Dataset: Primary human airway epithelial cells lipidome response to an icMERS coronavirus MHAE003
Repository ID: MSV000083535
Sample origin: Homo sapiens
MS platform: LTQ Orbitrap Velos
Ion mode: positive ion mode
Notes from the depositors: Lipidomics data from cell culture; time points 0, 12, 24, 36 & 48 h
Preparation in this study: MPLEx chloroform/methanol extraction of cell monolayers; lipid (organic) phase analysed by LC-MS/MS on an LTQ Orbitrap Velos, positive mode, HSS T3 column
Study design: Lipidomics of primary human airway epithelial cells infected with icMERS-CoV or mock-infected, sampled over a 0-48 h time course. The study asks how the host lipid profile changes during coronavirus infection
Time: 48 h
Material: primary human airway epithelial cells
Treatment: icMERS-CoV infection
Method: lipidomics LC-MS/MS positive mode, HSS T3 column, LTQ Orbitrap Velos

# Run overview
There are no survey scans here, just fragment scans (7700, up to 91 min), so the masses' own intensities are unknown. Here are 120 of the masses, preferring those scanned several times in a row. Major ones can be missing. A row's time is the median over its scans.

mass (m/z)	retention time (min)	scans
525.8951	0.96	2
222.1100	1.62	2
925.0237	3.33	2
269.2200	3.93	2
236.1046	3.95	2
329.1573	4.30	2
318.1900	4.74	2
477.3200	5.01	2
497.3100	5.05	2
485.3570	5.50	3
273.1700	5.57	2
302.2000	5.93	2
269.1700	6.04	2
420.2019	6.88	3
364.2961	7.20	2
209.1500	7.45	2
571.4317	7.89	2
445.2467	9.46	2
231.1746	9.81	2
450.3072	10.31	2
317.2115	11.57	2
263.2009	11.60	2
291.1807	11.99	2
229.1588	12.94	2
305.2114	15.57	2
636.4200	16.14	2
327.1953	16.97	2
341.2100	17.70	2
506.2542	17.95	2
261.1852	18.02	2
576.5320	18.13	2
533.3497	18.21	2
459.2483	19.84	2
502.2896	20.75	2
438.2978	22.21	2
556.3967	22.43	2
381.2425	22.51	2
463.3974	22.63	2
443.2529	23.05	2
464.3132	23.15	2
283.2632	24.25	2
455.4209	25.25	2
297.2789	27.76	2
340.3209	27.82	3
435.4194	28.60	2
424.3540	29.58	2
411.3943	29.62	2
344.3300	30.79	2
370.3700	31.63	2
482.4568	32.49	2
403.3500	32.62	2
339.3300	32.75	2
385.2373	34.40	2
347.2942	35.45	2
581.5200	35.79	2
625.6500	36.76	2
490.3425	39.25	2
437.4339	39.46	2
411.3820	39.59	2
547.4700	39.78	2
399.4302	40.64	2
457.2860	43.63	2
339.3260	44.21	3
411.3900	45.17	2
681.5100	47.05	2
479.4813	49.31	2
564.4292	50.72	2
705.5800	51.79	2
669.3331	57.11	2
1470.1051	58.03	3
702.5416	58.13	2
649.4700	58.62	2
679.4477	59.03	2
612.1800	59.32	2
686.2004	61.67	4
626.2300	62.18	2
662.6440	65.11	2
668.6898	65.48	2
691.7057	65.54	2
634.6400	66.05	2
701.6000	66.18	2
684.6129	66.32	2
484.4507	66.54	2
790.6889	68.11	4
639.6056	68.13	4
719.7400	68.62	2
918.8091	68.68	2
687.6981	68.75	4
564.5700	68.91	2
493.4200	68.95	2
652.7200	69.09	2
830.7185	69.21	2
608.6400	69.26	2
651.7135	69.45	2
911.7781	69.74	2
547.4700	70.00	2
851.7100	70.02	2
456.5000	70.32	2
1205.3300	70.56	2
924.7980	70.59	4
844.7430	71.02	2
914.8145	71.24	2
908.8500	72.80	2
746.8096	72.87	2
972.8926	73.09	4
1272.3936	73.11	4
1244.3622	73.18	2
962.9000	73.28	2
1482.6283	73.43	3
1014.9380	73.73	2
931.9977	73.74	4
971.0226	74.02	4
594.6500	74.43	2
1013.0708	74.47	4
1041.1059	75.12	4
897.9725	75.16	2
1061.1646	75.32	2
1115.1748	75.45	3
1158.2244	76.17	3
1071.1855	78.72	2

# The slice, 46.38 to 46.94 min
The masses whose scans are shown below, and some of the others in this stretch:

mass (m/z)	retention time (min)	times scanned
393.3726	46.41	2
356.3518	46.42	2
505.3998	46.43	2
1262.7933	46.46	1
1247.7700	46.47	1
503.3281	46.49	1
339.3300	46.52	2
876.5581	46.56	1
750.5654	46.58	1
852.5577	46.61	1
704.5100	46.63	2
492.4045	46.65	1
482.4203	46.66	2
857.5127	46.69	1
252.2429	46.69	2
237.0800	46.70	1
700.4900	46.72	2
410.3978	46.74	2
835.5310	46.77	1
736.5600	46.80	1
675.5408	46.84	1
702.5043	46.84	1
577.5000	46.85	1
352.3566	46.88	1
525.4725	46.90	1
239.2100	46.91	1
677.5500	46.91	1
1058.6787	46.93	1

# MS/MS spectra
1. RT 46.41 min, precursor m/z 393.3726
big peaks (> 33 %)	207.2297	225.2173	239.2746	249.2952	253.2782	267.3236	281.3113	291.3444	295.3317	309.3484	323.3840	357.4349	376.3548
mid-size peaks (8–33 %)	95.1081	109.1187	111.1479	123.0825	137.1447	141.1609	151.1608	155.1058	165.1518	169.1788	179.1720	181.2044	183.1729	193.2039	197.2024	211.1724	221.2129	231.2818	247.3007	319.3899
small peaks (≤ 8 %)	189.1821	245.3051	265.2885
Tentative composition C26H49O2+. This scan alone may not settle the call. Much of the strong signal is not assigned to this ion.

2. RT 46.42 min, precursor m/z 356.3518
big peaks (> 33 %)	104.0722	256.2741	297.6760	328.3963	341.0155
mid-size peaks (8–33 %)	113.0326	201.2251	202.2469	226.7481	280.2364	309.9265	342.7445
The ion is C22H46NO2+. Much of the strong signal is not assigned to this ion.

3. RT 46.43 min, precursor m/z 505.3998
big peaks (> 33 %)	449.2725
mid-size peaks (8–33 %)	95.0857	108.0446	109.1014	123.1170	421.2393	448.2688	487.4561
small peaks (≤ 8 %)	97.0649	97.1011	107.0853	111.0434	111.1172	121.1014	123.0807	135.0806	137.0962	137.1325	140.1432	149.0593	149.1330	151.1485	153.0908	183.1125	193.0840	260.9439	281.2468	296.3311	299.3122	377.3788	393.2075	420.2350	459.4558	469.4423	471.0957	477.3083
Low-mass fragments fit 151.1485 C11H19+, 137.1325 C10H17+, 123.1170 C9H15+, 121.1014 C9H13+, 111.1172 C8H15+, 109.1014 C8H13+, 97.1011 C7H13+, 95.0857 C7H11+. Formula: undetermined. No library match.

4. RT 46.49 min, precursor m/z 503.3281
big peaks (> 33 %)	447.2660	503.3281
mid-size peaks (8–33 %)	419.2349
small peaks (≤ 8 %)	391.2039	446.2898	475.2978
Precursor loses C4H8 to 447.2660. Tentative formulas, best first: C32H43N2O3+, score 0.12. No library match.

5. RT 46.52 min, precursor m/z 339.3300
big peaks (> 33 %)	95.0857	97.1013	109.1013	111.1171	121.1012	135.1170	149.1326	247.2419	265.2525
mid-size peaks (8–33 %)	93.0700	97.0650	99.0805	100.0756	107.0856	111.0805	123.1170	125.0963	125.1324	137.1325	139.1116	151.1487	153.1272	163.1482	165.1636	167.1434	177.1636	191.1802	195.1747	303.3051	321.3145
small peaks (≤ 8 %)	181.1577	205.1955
Low-mass fragments fit 137.1325 C10H17+, 135.1170 C10H15+, 125.1324 C9H17+, 123.1170 C9H15+, 121.1012 C9H13+, 111.1171 C8H15+, 109.1013 C8H13+, 107.0856 C8H11+, 97.1013 C7H13+, 95.0857 C7H11+, 93.0700 C7H9+. Formula: undetermined. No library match.

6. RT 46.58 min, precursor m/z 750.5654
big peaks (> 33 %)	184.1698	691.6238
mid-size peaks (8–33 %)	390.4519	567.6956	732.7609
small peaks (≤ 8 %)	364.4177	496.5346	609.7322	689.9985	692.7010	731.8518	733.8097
Tentative composition C47H76NO6+. (p = 0.55).
Annotated peaks:
  184.1698 C11H22NO+
Candidates for C47H77NO7 [M+H-H2O]+, with the chance of each:
  C=C(C)C1CCC2(C(=O)NCCCCCCCCCCC(=O)O)CCC3(C)C(CCC4C5(C)CCC(OC(=O)CC(C)(C)C(=O)O)C(C)(C)C5CCC43C)C12 0.34
  not listed 0.66

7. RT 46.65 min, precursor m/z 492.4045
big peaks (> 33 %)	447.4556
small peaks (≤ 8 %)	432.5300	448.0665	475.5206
Tentative composition C30H54NO4+. This scan alone may not settle the call. Much of the strong signal is not assigned to this ion.

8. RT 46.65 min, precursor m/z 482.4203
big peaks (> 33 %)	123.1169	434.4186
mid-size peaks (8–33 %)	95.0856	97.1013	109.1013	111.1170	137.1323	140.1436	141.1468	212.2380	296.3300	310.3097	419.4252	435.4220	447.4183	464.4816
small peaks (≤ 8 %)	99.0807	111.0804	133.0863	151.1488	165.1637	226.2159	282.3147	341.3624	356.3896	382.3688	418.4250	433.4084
Precursor loses CH4S to 434.4186. Low-mass fragments fit 165.1637 C12H21+, 140.1436 C9H18N+, 137.1323 C10H17+, 123.1169 C9H15+, 111.1170 C8H15+, 109.1013 C8H13+, 97.1013 C7H13+, 95.0856 C7H11+. Formula: undetermined. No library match.

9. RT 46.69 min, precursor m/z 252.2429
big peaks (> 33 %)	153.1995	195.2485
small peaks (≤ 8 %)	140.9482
The ion is C15H30N3+. This scan alone may not settle the call. Much of the strong signal is not assigned to this ion.

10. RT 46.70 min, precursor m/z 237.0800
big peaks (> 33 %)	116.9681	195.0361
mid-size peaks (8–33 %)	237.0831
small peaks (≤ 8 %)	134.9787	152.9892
Reads as inorganic or metal-containing ion. (p = 0.93)

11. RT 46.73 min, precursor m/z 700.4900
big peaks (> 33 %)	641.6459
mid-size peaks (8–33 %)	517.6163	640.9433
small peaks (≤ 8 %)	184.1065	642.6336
The ion is C36H72NNaO8P+. This scan alone may not settle the call. Much of the strong signal is not assigned to this ion.

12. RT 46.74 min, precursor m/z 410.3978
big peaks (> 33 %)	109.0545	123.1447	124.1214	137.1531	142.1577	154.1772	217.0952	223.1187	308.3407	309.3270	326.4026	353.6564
Tentative composition C26H52NO2+. This scan alone may not settle the call. Much of the strong signal is not assigned to this ion.

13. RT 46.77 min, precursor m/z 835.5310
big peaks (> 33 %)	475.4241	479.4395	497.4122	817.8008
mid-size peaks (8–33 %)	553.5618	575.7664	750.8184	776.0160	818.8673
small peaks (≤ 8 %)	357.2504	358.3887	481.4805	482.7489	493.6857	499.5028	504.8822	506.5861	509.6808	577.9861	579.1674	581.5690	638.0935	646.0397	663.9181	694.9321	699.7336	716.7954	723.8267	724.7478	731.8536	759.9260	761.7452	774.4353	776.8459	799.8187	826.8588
Tentative composition C48H76NaO10+. This scan alone may not settle the call.

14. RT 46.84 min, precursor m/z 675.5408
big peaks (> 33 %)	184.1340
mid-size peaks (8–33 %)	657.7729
Tentative composition C37H76N2O6P+. This scan alone may not settle the call. (p = 0.66).
Annotated peaks:
  184.1340 C10H18NO2+

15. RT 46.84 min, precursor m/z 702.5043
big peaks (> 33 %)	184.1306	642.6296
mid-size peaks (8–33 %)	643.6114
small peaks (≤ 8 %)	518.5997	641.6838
Tentative composition C38H73NO8P+. This scan alone may not settle the call. Much of the strong signal is not assigned to this ion.

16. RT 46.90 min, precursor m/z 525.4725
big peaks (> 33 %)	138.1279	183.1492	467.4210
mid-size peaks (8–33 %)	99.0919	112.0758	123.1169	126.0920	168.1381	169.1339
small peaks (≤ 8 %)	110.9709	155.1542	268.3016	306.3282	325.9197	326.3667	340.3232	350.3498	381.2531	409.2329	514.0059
Low-mass fragments fit 155.1542 C9H19N2+, 138.1279 C9H16N+, 126.0920 C7H12NO+, 123.1169 C9H15+, 99.0919 C5H11N2+. Tentative formulas, best first: C30H61N4O3+, score 0.15. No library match.

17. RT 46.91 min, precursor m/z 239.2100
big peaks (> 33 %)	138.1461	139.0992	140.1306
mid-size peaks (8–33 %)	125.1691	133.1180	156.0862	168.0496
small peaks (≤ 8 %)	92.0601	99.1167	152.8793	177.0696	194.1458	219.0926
Tentative composition C14H27N2O+. This scan alone may not settle the call. Much of the strong signal is not assigned to this ion.

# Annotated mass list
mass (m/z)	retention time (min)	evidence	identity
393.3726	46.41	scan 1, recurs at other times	tentatively C26H49O2+ (the spectrum may be mixed) (perhaps background, or a peak's tail)
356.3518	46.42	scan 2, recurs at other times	probably C22H46NO2+ (the spectrum may be mixed) (perhaps background, or a peak's tail)
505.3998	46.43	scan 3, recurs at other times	unlabelled (perhaps background, or a peak's tail)
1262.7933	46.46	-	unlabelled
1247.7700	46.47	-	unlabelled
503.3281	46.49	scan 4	unlabelled
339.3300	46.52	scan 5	unlabelled
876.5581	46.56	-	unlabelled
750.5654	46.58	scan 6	tentatively C47H76NO6+
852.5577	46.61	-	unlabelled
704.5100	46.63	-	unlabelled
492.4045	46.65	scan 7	tentatively C30H54NO4+ (the spectrum may be mixed)
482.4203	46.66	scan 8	unlabelled
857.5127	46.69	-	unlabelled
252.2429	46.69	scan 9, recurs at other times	probably C15H30N3+ (the spectrum may be mixed) (perhaps background, or a peak's tail)
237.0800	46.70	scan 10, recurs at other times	probably an inorganic or metal-containing ion (perhaps background, or a peak's tail)
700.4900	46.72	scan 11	probably C36H72NNaO8P+ (the spectrum may be mixed)
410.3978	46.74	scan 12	tentatively C26H52NO2+ (the spectrum may be mixed)
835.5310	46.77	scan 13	tentatively C48H76NaO10+
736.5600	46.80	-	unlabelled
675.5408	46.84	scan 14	tentatively C37H76N2O6P+
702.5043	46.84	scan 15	tentatively C38H73NO8P+ (the spectrum may be mixed)
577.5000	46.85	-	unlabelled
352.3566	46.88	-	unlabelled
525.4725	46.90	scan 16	unlabelled
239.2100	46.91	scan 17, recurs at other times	tentatively C14H27N2O+ (the spectrum may be mixed) (perhaps background, or a peak's tail)
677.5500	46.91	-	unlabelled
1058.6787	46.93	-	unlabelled